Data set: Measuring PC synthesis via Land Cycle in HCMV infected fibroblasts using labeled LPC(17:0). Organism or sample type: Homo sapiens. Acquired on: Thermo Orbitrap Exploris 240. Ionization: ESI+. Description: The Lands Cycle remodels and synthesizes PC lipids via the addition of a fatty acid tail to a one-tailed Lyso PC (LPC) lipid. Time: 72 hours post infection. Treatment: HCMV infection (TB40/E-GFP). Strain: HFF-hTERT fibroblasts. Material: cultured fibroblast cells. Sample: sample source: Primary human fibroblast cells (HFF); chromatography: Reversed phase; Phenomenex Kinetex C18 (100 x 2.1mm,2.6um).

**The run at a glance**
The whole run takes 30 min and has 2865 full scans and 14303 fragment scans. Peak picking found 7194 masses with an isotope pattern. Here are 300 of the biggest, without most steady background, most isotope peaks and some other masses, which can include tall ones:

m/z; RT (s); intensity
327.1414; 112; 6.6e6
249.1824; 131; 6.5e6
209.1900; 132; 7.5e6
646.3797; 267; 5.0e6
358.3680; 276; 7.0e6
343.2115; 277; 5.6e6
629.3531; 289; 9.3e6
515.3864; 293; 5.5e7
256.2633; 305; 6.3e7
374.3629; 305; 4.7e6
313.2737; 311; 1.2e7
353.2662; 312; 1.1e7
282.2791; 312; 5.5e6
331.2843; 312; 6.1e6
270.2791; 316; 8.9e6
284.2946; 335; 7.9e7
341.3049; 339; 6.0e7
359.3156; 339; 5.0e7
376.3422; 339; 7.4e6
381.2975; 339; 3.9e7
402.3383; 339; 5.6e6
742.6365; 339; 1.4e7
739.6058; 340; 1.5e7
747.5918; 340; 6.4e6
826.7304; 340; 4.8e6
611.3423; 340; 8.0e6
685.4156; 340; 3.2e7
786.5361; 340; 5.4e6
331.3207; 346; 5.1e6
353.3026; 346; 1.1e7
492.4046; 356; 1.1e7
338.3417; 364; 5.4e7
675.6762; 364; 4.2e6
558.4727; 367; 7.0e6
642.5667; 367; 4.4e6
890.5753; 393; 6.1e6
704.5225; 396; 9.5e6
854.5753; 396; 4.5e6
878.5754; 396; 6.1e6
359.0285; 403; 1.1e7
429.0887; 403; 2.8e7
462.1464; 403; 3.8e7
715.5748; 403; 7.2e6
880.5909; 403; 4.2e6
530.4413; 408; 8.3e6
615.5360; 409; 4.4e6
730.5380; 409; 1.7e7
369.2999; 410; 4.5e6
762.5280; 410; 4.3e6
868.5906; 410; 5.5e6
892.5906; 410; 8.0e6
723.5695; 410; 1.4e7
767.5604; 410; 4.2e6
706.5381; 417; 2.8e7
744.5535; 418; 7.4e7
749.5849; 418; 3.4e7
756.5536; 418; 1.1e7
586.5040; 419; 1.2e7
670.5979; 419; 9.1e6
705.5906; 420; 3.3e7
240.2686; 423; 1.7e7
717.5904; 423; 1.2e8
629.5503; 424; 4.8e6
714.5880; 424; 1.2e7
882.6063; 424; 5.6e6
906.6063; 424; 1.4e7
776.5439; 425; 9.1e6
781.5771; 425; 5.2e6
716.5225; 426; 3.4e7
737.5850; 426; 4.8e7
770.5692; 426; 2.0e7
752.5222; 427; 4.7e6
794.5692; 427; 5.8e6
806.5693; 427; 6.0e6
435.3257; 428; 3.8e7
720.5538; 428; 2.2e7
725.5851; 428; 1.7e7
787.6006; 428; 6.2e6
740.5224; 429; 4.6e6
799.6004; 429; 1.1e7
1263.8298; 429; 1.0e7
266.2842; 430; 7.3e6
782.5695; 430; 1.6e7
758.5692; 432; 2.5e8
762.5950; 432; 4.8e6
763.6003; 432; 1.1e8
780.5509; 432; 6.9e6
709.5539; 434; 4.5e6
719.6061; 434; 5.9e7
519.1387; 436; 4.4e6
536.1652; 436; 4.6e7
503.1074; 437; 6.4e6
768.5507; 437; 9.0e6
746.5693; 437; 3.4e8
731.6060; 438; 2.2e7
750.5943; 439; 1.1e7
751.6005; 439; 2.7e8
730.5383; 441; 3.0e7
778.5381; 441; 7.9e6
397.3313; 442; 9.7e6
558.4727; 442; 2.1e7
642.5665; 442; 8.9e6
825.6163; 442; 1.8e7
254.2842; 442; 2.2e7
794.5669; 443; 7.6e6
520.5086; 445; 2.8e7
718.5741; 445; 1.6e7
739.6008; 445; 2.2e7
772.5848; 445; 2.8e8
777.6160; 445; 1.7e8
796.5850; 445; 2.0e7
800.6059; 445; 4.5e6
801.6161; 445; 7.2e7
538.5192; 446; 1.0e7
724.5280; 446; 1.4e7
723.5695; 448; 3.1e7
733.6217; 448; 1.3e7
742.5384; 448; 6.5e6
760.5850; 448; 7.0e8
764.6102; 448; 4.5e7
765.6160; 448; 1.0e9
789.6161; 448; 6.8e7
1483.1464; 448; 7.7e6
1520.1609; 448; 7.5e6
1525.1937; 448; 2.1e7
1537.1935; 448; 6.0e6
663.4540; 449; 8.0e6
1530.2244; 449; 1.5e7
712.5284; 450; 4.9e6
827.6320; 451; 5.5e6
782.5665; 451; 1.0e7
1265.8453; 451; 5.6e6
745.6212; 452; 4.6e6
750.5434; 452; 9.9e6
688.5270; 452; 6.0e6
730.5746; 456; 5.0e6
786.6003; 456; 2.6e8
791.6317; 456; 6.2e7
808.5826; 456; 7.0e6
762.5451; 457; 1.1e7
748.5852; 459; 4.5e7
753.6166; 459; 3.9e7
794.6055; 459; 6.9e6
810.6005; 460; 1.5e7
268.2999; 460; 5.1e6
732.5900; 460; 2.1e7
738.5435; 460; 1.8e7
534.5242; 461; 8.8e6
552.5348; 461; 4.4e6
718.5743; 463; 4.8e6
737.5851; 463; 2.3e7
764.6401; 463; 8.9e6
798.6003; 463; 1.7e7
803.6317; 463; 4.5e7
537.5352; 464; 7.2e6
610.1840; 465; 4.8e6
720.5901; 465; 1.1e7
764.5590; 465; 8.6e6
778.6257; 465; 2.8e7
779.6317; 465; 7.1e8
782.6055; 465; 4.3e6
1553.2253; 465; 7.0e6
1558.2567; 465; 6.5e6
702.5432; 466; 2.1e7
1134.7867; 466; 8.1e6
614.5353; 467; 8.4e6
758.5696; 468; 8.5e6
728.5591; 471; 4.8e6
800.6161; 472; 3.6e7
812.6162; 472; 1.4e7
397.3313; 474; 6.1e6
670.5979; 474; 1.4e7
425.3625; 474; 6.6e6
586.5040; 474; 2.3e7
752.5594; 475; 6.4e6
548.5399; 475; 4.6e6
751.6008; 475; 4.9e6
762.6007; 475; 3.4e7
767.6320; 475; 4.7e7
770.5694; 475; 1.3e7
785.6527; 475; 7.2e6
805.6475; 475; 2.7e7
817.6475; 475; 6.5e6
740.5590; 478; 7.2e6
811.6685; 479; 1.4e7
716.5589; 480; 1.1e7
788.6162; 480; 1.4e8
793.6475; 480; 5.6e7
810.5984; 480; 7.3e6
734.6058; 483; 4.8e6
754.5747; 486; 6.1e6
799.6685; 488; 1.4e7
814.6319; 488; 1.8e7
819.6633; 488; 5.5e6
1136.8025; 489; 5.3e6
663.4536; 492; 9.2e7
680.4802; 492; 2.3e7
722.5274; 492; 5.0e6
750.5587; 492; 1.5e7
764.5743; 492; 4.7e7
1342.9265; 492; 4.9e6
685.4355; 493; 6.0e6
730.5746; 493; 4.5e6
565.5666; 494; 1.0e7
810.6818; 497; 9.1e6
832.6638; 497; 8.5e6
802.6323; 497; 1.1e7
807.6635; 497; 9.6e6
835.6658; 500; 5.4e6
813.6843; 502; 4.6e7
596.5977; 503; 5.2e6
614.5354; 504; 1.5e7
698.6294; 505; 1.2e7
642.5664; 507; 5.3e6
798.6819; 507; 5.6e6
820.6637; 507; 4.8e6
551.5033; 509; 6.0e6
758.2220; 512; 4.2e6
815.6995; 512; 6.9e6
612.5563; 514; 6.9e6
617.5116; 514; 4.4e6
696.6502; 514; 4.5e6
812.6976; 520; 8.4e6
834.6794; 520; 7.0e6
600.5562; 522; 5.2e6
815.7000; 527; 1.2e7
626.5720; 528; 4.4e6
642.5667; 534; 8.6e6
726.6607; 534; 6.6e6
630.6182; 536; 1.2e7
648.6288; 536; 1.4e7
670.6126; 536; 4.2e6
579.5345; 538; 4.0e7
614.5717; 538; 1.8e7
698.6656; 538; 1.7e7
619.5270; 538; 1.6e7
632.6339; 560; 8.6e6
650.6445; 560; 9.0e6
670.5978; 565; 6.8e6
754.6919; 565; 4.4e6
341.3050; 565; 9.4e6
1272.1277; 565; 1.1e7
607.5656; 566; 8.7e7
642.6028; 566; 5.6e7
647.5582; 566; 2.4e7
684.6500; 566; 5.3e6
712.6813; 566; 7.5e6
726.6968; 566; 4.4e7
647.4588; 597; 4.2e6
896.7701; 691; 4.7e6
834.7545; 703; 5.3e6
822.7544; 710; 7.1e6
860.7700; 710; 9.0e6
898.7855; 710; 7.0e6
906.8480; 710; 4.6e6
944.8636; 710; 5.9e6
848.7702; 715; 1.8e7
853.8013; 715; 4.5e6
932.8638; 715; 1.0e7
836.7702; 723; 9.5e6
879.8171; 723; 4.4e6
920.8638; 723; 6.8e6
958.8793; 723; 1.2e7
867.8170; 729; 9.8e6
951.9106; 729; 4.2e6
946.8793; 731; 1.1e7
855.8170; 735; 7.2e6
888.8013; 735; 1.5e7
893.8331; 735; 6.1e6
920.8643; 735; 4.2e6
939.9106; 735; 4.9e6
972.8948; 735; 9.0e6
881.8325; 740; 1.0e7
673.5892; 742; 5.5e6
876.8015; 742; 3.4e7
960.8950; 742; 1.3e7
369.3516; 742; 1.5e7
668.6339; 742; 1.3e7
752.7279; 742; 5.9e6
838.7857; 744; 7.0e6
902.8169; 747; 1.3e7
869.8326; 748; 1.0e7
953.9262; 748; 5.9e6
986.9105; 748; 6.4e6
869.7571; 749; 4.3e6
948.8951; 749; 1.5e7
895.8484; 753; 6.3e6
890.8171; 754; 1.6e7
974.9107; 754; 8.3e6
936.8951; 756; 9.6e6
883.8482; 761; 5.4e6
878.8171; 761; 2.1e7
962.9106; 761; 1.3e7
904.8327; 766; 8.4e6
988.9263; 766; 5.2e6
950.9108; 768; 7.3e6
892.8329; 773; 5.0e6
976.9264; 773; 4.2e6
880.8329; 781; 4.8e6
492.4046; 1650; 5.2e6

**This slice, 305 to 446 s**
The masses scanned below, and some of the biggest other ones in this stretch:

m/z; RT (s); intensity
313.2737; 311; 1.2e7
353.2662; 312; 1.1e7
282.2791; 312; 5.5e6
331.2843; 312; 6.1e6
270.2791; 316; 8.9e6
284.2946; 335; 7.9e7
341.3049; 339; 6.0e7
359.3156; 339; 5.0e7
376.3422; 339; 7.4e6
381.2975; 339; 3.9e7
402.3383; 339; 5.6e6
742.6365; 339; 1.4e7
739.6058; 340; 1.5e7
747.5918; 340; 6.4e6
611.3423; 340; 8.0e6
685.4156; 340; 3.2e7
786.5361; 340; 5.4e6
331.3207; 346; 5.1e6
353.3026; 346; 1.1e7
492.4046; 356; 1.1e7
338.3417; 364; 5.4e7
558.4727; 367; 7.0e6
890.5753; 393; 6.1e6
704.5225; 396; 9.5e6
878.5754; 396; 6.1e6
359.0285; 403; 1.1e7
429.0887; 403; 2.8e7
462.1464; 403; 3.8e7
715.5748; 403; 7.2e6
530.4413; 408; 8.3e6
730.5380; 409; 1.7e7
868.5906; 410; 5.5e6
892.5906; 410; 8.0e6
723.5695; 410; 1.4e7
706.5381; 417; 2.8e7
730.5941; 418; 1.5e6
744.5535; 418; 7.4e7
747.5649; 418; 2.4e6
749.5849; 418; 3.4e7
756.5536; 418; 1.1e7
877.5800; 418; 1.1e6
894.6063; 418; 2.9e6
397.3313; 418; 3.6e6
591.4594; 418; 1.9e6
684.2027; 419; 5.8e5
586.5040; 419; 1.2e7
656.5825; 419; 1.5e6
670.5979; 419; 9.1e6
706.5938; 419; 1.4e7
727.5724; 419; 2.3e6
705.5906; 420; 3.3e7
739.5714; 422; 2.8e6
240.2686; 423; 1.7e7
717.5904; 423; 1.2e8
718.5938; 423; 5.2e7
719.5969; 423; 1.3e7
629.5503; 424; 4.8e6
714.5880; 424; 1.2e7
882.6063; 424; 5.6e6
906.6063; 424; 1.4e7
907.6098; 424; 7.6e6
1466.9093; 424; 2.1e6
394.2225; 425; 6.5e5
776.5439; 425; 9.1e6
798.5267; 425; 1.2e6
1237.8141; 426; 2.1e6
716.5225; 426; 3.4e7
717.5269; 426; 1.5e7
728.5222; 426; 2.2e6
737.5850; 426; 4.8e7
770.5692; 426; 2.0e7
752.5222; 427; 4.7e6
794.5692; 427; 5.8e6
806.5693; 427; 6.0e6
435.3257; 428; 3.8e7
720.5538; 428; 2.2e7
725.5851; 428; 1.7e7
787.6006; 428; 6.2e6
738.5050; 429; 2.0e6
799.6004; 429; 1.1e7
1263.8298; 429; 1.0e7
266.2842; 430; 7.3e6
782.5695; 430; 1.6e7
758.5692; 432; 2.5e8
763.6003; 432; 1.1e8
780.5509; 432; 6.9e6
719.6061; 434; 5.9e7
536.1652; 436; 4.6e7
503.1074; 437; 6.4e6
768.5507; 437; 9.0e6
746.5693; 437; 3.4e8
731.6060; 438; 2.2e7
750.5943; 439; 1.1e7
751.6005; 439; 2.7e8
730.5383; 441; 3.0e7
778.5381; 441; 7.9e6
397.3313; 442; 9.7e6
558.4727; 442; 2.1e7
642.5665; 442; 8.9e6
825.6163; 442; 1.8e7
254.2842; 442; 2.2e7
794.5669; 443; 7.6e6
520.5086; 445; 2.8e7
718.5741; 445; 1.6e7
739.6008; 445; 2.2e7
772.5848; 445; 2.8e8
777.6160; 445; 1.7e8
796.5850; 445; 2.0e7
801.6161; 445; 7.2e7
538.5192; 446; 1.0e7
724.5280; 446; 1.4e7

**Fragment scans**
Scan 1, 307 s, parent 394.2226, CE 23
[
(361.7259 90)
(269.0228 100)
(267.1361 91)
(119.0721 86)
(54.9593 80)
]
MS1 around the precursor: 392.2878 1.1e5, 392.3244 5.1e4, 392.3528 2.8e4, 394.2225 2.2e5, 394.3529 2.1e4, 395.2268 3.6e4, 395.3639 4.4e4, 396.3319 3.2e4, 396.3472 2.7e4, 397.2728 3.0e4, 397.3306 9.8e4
Best ion formula, uncertain: C21H32NO6+. This ion alone may not settle the call.

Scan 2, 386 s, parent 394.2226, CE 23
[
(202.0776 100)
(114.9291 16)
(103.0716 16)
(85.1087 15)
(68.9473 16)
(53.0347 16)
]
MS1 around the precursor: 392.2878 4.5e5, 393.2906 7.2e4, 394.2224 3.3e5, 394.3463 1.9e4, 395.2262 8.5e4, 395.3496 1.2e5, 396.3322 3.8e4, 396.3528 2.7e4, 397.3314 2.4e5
Best ion formula, uncertain: C21H32NO6+. A better scan would help confirm this.
Peak assignments:
202.0776: C16H10+•

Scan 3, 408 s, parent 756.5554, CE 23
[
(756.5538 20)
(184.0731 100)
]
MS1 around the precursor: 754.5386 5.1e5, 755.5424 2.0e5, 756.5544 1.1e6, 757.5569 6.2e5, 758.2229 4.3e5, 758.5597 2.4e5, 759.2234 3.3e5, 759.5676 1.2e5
C42H79NO8P+; most likely C42H78NO8P as [M+H]+. No structure assigned. Class: Glycerophospholipids.
Peak assignments:
184.0731: C5H15NO4P+
756.5538: C42H79NO8P+ precursor

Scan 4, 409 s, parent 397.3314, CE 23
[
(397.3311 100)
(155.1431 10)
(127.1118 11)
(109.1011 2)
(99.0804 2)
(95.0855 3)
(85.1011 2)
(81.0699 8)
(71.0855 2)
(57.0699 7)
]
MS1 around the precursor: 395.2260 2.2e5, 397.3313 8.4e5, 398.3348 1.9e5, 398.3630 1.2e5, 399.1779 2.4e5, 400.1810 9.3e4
Ion formula C24H45O4+; adduct and structure open. Class: Fatty Acyls. Possibly formed in the source.
Peak assignments:
57.0699: C4H9+
71.0855: C5H11+
81.0699: C6H9+
85.1011: C6H13+
95.0855: C7H11+
99.0804: C6H11O+
109.1011: C8H13+
127.1118: C8H15O+
155.1431: C10H19O+
397.3311: C24H45O4+ precursor

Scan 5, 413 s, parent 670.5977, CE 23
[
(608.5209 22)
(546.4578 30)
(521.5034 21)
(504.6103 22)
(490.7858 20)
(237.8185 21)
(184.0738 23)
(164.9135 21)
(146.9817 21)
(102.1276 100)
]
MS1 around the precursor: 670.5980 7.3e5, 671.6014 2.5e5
Reads as inorganic or metal-containing ion.

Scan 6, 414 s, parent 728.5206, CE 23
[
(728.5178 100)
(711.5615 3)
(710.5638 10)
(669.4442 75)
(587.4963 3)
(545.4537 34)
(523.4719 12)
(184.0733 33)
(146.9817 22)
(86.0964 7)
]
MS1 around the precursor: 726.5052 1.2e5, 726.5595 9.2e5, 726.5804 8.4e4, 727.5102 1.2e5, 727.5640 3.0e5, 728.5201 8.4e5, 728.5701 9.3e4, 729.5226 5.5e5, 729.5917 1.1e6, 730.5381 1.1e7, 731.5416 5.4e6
Best ion formula, uncertain: C38H76NNaO8P+. A better scan would help confirm this.
Peak assignments:
86.0964: C5H12N+
146.9817: C2H5NaO4P+
523.4719: C33H63O4+
545.4537: C33H62NaO4+
728.5178: C38H76NNaO8P+ precursor

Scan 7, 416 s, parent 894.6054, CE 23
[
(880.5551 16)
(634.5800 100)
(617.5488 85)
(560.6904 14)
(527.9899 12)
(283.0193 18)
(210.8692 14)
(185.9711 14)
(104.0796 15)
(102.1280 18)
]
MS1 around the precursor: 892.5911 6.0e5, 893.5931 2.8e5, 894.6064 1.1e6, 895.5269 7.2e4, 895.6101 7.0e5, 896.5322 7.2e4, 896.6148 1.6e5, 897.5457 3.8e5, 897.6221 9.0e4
Best ion formula, uncertain: C46H89NO13P+. Class: Glycerophospholipids. This ion alone may not settle the call.
Peak assignments:
617.5488: C40H73O4+

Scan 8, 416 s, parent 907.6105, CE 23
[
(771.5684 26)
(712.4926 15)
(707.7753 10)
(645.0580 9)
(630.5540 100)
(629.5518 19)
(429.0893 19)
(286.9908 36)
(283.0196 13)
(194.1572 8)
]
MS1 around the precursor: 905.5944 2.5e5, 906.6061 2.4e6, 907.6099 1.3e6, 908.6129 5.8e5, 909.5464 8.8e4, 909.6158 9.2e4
Ion formula C47H89NO13P+; adduct and structure open. What was isolated is the M+1 isotope of that ion.

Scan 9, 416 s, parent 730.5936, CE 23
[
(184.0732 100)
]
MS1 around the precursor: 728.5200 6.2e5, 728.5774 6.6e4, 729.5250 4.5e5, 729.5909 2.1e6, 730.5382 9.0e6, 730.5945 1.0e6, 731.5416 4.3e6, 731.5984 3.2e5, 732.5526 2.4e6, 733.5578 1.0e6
[M+H]+ of SM 36:2;O2, C41H81N2O6P. What was isolated is the M+1 isotope of that ion. The spectrum may be mixed.

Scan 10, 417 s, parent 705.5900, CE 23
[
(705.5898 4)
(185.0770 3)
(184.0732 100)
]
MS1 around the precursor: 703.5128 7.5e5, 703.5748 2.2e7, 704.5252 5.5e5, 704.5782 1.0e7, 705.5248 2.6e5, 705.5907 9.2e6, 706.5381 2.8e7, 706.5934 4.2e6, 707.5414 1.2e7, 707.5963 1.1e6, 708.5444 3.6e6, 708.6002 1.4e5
[M+H]+ of SM 34:0;O2, C39H81N2O6P.
Peak assignments:
184.0732: C5H15NO4P+
705.5898: C39H82N2O6P+ precursor

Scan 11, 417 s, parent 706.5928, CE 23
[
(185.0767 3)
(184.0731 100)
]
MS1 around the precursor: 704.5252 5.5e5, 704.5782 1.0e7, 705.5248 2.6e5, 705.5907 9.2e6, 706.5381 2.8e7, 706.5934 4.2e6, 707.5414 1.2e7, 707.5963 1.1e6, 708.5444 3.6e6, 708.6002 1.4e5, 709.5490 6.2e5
[M+H]+ of SM 34:0;O2, C39H81N2O6P. What was isolated is the M+1 isotope of that ion. The spectrum may be mixed.

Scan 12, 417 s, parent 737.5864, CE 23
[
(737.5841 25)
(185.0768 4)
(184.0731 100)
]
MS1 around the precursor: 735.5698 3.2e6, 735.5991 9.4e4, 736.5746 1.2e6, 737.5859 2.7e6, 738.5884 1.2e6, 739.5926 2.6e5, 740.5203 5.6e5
Tentatively the lipid PC O-32:0;O (C40H82NO8P, [M+H]+). What was isolated is the M+1 isotope of that ion.

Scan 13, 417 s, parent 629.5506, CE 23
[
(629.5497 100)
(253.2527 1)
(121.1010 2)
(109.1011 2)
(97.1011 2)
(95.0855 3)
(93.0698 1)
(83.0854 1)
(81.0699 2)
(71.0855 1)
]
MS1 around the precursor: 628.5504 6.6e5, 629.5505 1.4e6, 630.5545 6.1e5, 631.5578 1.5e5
Best ion formula, uncertain: C41H73O4+.
Peak assignments:
71.0855: C5H11+
81.0699: C6H9+
83.0854: C6H11+
93.0698: C7H9+
95.0855: C7H11+
97.1011: C7H13+
109.1011: C8H13+
121.1010: C9H13+
253.2527: C17H33O+
629.5497: C41H73O4+ precursor

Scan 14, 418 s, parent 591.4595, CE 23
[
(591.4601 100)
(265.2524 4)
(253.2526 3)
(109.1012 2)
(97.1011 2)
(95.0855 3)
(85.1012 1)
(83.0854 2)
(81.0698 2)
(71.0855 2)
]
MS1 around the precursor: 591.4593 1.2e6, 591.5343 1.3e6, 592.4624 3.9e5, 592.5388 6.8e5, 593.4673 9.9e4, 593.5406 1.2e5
Best ion formula, uncertain: C34H64NaO6+. The spectrum may be mixed.
Peak assignments:
71.0855: C5H11+
81.0698: C6H9+
83.0854: C6H11+
85.1012: C6H13+
95.0855: C7H11+
97.1011: C7H13+
109.1012: C8H13+
253.2526: C17H33O+
265.2524: C18H33O+
591.4601: C34H64NaO6+ precursor

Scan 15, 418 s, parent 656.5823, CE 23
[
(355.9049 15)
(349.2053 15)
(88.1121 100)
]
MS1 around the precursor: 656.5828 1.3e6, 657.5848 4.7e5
Ion formula C39H78NO6+; adduct and structure open. A better scan would help confirm this.

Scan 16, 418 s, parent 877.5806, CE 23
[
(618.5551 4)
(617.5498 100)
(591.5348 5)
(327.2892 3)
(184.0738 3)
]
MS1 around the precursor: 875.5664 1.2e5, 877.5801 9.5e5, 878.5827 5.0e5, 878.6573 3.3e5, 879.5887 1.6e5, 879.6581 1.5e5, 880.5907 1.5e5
[M+H]+ of PI 37:2, C46H85O13P.
Peak assignments:
591.5348: C38H71O4+
617.5498: C40H73O4+

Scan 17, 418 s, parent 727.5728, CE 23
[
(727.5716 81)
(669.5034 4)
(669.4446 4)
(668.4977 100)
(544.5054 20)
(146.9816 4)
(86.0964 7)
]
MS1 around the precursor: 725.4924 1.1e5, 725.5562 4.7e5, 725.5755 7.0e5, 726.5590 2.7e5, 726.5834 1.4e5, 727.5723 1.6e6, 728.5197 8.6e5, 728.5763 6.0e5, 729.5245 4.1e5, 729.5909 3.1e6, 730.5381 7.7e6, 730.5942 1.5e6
Comes out with scan 10, and together they fit one molecule, C39H81N2O6P, as [M+H]+ there and [M+Na]+ here. So this ion is probably C39H81N2NaO6P+.
Peak assignments:
86.0964: C5H12N+
146.9816: C2H5NaO4P+
544.5054: C34H67NNaO2+
668.4977: C36H72NNaO6P+ (C3H9N lost)
727.5716: C39H81N2NaO6P+ precursor

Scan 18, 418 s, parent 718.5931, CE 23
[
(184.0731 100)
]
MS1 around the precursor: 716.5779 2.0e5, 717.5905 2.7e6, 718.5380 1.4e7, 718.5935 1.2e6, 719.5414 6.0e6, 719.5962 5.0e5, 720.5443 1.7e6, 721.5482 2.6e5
[M+H]+ of SM 35:1;O2, C40H81N2O6P. What was isolated is the M+1 isotope of that ion. The spectrum may be mixed.

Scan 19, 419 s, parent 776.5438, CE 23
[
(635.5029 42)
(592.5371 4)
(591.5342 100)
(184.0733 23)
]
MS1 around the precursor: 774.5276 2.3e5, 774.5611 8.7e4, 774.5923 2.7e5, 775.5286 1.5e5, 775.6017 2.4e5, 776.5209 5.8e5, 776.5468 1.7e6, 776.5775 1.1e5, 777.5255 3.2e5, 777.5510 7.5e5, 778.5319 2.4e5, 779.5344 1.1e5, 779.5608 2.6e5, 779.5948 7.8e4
[M+H]+ of PS 35:1, C41H78NO10P (rule-based lipid annotation). Sum composition; the individual chains are not resolved.
Peak assignments:
591.5342: C38H71O4+
635.5029: C38H70NO4P+•

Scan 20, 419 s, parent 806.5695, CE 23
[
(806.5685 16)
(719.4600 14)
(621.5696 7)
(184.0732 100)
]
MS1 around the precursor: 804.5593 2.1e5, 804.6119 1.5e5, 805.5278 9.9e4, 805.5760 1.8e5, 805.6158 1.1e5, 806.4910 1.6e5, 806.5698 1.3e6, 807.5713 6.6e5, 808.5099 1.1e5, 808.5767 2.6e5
C46H81NO8P+; most likely C46H80NO8P as [M+H]+. No structure assigned. Class: Glycerophospholipids.
Peak assignments:
184.0732: C5H15NO4P+
806.5685: C46H81NO8P+ precursor

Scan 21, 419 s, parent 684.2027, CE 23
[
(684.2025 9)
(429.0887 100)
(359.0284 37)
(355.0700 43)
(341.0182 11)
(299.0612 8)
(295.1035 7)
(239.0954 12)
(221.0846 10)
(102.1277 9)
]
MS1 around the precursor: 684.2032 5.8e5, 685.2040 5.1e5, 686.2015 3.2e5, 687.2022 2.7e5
Reads as siloxane background ion.

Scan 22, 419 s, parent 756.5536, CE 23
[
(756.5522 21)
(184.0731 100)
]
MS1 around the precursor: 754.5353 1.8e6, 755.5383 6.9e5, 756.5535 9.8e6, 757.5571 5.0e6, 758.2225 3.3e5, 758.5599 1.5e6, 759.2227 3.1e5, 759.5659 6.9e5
C42H79NO8P+; most likely C42H78NO8P as [M+H]+. No structure assigned.
Peak assignments:
184.0731: C5H15NO4P+
756.5522: C42H79NO8P+ precursor

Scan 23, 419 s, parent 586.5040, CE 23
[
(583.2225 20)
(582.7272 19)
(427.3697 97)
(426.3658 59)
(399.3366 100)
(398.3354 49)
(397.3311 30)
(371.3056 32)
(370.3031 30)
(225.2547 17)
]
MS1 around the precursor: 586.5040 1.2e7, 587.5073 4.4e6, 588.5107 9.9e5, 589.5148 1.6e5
Best ion formula, uncertain: C34H68NO6+.

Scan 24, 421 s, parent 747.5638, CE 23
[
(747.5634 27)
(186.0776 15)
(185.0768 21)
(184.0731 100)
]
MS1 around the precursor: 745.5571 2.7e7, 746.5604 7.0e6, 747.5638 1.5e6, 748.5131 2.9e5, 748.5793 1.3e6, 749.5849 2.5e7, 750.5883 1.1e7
Tentatively the lipid PC 32:2 (C40H76NO8P, [M+NH4]+). This ion alone may not settle the call.
Peak assignments:
184.0731: C5H15NO4P+
747.5634: C40H80N2O8P+ precursor

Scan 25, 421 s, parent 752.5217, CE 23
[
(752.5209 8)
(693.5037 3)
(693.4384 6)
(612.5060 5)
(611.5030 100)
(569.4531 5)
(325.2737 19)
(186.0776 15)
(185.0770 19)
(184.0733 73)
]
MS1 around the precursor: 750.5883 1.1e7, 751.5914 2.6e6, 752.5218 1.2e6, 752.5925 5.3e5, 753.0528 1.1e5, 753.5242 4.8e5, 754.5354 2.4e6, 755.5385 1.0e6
Ion formula C42H75NO8P+; adduct and structure open.
Peak assignments:
184.0733: C5H15NO4P+
325.2737: C20H37O3+
569.4531: C30H66O7P+
611.5030: C40H67O4+
752.5209: C42H75NO8P+ precursor

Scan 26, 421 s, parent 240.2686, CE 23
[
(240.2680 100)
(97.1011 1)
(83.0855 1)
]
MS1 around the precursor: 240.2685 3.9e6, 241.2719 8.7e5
Ion formula C16H34N+; adduct and structure open.
Peak assignments:
83.0855: C6H11+
97.1011: C7H13+
240.2680: C16H34N+ precursor

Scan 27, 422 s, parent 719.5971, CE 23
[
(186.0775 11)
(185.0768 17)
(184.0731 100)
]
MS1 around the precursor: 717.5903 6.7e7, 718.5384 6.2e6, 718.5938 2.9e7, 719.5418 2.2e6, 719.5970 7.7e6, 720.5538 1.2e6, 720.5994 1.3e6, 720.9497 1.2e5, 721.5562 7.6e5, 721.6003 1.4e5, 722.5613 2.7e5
Probably SM 35:1;O2, C40H81N2O6P, as [M+H]+. What was isolated is the M+2 isotope of that ion.

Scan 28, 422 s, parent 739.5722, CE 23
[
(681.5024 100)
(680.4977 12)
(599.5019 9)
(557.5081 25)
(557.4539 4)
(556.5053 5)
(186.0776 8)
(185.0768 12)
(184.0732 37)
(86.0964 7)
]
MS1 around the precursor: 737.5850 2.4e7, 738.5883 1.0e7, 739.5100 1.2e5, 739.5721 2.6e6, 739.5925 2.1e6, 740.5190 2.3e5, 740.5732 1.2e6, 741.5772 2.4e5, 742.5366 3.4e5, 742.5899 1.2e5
Best ion formula, uncertain: C40H81N2NaO6P+.

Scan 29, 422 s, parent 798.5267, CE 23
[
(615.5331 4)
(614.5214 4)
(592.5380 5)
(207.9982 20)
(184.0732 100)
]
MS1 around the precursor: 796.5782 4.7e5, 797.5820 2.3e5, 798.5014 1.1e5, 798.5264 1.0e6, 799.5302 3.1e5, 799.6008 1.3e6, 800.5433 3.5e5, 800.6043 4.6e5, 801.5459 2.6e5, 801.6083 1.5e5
Appears at about the same time as scan 19, and together they fit one molecule, C41H78NO10P, as [M+H]+ there and [M+Na]+ here. The ion is then C41H78NNaO10P+.
Peak assignments:
207.9982: C3H8NNaO6P+

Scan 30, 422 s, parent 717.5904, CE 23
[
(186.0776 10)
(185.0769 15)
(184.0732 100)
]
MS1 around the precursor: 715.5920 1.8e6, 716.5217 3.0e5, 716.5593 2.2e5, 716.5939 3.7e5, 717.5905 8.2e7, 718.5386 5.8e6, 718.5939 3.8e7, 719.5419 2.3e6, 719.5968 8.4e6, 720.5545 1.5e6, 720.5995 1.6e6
C40H82N2O6P+; most likely C40H81N2O6P as [M+H]+. No structure assigned.
Peak assignments:
184.0732: C5H15NO4P+

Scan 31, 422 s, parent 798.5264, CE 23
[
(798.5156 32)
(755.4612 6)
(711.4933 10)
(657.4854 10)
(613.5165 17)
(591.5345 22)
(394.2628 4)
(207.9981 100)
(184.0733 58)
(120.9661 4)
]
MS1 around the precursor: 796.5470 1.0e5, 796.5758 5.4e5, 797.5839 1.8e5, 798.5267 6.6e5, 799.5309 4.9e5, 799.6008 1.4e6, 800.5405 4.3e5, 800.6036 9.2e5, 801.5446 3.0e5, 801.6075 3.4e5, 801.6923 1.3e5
Comes out with scan 19, and together they fit one molecule, C41H78NO10P, as [M+H]+ there and [M+Na]+ here. That would make the ion C41H78NNaO10P+.
Peak assignments:
207.9981: C3H8NNaO6P+
591.5345: C38H71O4+
613.5165: C38H70NaO4+
657.4854: C37H70O7P+
711.4933: C38H73NaO8P+ (C3H5NO2 lost)

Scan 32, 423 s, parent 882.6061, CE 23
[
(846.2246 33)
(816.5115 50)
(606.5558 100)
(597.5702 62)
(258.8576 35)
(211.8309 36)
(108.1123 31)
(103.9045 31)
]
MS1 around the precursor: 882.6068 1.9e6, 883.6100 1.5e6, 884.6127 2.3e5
Best ion formula, uncertain: C45H89NO13P+. This ion alone may not settle the call. Much of the strong signal is not assigned to this ion.

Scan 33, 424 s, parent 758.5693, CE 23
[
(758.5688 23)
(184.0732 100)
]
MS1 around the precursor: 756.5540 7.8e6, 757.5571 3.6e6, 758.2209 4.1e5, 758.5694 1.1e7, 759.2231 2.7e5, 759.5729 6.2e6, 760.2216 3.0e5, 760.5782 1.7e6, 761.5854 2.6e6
C42H81NO8P+; most likely C42H80NO8P as [M+H]+. No structure assigned.
Peak assignments:
184.0732: C5H15NO4P+
758.5688: C42H81NO8P+ precursor

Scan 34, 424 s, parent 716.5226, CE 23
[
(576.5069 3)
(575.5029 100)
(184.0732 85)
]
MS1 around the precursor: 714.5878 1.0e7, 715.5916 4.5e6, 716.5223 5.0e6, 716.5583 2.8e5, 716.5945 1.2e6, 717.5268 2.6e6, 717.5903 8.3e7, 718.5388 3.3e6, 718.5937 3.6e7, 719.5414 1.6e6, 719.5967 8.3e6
Ion formula C39H75NO8P+; adduct and structure open.
Peak assignments:
184.0732: C5H15NO4P+
575.5029: C37H67O4+

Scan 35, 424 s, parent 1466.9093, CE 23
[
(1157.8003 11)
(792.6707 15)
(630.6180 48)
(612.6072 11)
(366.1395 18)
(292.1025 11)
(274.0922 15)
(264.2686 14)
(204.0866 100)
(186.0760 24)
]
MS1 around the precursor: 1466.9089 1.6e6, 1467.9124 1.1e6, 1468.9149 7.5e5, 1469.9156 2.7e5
C73H132N3O26+; most likely C73H131N3O26 as [M+H]+. No structure assigned. Class: Sphingolipids.
Peak assignments:
186.0760: C8H12NO4+
204.0866: C8H14NO5+
264.2686: C18H34N+
274.0922: C11H16NO7+
292.1025: C11H18NO8+
366.1395: C14H24NO10+

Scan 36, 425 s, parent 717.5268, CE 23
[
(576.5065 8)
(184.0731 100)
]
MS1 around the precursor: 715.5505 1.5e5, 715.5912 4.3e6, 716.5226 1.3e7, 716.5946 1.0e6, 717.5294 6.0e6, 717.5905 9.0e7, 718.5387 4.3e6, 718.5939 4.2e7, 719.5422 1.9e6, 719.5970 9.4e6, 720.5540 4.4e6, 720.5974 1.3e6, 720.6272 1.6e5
Ion formula C39H75NO8P+; adduct and structure open. Class: Glycerophospholipids. What was isolated is the M+1 isotope of that ion. The spectrum may be mixed.

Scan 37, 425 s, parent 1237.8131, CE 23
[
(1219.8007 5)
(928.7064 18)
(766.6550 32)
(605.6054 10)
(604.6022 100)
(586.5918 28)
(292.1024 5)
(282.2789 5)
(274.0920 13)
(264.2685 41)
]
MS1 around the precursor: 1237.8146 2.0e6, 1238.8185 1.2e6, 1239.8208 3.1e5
C63H117N2O21+; most likely C63H116N2O21 as [M+H]+. No structure assigned. Much of the strong signal is not assigned to this ion.

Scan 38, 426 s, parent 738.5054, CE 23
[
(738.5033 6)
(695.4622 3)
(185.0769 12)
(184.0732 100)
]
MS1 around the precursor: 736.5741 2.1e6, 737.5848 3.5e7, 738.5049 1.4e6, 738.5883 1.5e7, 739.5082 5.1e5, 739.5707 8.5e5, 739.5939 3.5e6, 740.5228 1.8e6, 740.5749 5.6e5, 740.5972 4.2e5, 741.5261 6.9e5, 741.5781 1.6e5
Best ion formula, uncertain: C39H74NNaO8P+. The spectrum may be mixed.

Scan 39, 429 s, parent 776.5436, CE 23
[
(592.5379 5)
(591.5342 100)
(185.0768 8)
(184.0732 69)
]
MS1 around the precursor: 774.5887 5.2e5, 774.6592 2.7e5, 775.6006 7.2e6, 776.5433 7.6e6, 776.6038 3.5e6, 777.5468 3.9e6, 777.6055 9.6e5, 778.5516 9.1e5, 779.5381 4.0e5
Lipid: PS 35:1 (C41H78NO10P, [M+H]+).
Peak assignments:
591.5342: C38H71O4+

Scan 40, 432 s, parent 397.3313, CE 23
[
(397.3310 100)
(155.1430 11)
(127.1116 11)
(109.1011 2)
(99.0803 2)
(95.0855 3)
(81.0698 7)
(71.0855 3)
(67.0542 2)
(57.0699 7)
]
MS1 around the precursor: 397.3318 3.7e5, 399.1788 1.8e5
This mass peaks at the same time as that of scan 23, whose fragments include this mass, so it may be a piece broken off in the ion source. Without that clue: Ion formula C24H45O4+; adduct and structure open.
Peak assignments:
57.0699: C4H9+
67.0542: C5H7+
71.0855: C5H11+
81.0698: C6H9+
95.0855: C7H11+
99.0803: C6H11O+
109.1011: C8H13+
127.1116: C8H15O+
155.1430: C10H19O+
397.3310: C24H45O4+ precursor

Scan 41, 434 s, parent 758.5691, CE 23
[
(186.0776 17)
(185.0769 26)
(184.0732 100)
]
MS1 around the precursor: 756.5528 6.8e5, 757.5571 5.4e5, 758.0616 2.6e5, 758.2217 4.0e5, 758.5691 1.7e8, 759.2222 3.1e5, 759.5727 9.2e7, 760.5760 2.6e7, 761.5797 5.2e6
Fragments are those of a phosphatidylcholine. Mass fits PC 34:2, C42H80NO8P, as [M+H]+. Sum composition; the individual chains are not resolved.
Peak assignments:
184.0732: C5H15NO4P+

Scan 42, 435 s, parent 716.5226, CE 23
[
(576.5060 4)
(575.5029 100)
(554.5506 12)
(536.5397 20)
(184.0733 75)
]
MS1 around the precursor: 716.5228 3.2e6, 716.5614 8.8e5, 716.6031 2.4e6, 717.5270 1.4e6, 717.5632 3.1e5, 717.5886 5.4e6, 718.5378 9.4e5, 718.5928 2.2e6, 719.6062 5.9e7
Ion formula C39H75NO8P+; adduct and structure open.
Peak assignments:
184.0733: C5H15NO4P+
536.5397: C35H70NO2+
554.5506: C35H72NO3+
575.5029: C37H67O4+

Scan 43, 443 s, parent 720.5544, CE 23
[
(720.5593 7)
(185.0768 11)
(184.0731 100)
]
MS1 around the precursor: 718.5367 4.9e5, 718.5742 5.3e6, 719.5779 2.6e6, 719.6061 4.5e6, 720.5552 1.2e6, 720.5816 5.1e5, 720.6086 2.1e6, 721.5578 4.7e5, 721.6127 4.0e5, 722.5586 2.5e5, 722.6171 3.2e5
[M+H]+ of PC 31:0, C39H78NO8P.
Peak assignments:
184.0731: C5H15NO4P+
720.5593: C39H79NO8P+ precursor

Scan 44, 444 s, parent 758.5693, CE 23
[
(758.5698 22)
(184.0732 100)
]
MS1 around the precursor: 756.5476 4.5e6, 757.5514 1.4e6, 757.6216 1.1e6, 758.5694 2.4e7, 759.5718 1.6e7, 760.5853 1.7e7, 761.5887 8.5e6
C42H81NO8P+; most likely C42H80NO8P as [M+H]+. No structure assigned. Class: Glycerophospholipids.
Peak assignments:
184.0732: C5H15NO4P+
758.5698: C42H81NO8P+ precursor

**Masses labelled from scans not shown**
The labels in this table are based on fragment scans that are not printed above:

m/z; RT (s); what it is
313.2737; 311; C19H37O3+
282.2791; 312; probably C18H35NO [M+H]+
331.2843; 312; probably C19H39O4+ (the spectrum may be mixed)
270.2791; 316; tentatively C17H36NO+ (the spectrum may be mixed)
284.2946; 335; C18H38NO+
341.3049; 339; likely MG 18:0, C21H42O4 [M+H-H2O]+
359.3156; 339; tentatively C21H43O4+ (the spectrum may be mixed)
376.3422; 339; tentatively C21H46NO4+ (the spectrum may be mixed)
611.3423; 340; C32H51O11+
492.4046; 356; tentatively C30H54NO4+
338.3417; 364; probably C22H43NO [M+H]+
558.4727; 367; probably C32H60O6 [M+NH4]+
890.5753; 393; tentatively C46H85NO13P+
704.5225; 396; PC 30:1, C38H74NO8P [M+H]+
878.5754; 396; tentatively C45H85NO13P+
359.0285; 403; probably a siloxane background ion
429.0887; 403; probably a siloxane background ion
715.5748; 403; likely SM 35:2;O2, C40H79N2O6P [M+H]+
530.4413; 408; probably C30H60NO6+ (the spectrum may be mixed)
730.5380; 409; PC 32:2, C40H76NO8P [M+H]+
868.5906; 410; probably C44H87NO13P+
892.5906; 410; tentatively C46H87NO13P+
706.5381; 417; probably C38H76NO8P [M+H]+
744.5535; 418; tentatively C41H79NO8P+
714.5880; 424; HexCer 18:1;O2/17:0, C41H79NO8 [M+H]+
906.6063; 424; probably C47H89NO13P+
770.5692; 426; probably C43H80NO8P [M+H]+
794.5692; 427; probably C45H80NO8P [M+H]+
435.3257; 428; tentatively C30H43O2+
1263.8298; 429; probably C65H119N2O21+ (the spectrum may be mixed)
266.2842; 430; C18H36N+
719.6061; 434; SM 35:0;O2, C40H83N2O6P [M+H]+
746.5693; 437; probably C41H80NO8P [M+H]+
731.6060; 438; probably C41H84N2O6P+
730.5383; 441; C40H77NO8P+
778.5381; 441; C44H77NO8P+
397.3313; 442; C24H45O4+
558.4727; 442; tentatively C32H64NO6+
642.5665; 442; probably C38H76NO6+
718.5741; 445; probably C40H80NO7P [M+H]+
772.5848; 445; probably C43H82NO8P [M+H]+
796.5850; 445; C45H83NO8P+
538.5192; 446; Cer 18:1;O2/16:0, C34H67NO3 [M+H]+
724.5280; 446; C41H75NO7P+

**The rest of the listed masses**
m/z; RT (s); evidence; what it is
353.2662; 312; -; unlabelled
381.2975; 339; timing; probably [M+Na]+ of the molecule that gives 359.3156 (tentatively C21H42O4)
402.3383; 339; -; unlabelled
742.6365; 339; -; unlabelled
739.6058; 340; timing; probably [2M+Na]+ of the molecule that gives 341.3049 (likely MG 18:0)
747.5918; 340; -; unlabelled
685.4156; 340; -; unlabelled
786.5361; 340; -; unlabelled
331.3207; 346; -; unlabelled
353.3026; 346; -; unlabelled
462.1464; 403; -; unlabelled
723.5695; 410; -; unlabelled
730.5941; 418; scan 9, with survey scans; probably an isotope peak of 729.5911
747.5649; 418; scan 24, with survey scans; probably an isotope peak of 744.5535, and not the ion that its scan alone suggests
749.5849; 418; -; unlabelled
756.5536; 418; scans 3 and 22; probably C42H78NO8P [M+H]+
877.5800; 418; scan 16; PI 37:2, C46H85O13P [M+H]+
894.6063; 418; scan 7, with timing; probably [M+NH4]+ of the molecule that gives 877.5800 (PI 37:2)
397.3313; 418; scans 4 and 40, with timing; C24H45O4+, probably an in-source fragment of the molecule that gives 586.5040 (tentatively C34H68NO6+)
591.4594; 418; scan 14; tentatively C34H64NaO6+ (the spectrum may be mixed)
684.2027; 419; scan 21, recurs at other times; probably a siloxane background ion (perhaps background, or a peak's tail)
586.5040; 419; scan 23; tentatively C34H68NO6+
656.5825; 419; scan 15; probably C39H78NO6+
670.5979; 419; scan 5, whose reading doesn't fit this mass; unlabelled
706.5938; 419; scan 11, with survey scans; probably an isotope peak of 705.5906
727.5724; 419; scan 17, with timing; probably [M+Na]+ of the molecule that gives 705.5906 (SM 34:0;O2)
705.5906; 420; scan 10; SM 34:0;O2, C39H81N2O6P [M+H]+
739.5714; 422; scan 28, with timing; probably [M+Na]+ of the molecule that gives 717.5904 (C40H81N2O6P)
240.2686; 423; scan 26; C16H34N+
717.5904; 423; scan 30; probably C40H81N2O6P [M+H]+
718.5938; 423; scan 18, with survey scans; probably an isotope peak of 717.5904
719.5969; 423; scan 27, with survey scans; probably an isotope peak of 717.5904
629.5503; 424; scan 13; tentatively C41H73O4+
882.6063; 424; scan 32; tentatively C45H89NO13P+ (the spectrum may be mixed)
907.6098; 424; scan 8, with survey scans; probably an isotope peak of 906.6063
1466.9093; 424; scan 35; probably C73H131N3O26 [M+H]+
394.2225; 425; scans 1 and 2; tentatively C21H32NO6+
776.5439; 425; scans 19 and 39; PS 35:1, C41H78NO10P [M+H]+
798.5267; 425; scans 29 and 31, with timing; probably [M+Na]+ of the molecule that gives 776.5439 (PS 35:1)
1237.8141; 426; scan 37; probably C63H116N2O21 [M+H]+ (the spectrum may be mixed)
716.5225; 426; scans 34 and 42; C39H75NO8P+
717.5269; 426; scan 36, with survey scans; probably an isotope peak of 716.5225
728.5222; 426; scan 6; tentatively C38H76NNaO8P+
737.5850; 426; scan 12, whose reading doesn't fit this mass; unlabelled
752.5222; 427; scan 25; C42H75NO8P+
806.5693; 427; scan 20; probably C46H80NO8P [M+H]+
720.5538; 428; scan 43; PC 31:0, C39H78NO8P [M+H]+
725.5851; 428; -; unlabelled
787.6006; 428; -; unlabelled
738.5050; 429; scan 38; tentatively C39H74NNaO8P+ (the spectrum may be mixed)
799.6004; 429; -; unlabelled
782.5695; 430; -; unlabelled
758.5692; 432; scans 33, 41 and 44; PC 34:2, C42H80NO8P [M+H]+
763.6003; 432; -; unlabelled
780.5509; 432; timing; probably [M+Na]+ of the molecule that gives 758.5692 (PC 34:2)
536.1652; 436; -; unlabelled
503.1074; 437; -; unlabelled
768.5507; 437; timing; probably [M+Na]+ of the molecule that gives 746.5693 (C41H80NO8P)
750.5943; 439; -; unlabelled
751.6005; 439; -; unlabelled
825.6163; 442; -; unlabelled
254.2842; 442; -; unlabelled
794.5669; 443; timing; probably [M+Na]+ of the molecule that gives 772.5848 (C43H82NO8P)
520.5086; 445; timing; probably [M+H-H2O]+ of the molecule that gives 538.5192 (Cer 18:1;O2/16:0)
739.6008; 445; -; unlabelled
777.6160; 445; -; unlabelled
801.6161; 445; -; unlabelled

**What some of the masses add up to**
- At 339 s, 2 masses probably come from one molecule, likely MG 18:0 (C21H42O4): 341.3049 [M+H-H2O]+ and 739.6058 [2M+Na]+.
- At 339 s, 2 masses probably come from one molecule, C21H42O4: 359.3156 [M+H]+ and 381.2975 [M+Na]+.
- At 418 s, 2 masses probably come from one molecule, PI 37:2 (C46H85O13P): 877.5800 [M+H]+ and 894.6063 [M+NH4]+.
- At 420 s, 2 masses probably come from one molecule, SM 34:0;O2 (C39H81N2O6P): 705.5906 [M+H]+ and 727.5724 [M+Na]+.
- At 423 s, 2 masses probably come from one molecule, C40H81N2O6P: 717.5904 [M+H]+ and 739.5714 [M+Na]+.
- At 425 s, 2 masses probably come from one molecule, PS 35:1 (C41H78NO10P): 776.5439 [M+H]+ and 798.5267 [M+Na]+.
- At 432 s, 2 masses probably come from one molecule, PC 34:2 (C42H80NO8P): 758.5692 [M+H]+ and 780.5509 [M+Na]+.
- At 437 s, 2 masses probably come from one molecule, C41H80NO8P: 746.5693 [M+H]+ and 768.5507 [M+Na]+.
- At 445 s, 2 masses probably come from one molecule, C43H82NO8P: 772.5848 [M+H]+ and 794.5669 [M+Na]+.
- At 446 s, 2 masses probably come from one molecule, Cer 18:1;O2/16:0 (C34H67NO3): 538.5192 [M+H]+ and 520.5086 [M+H-H2O]+.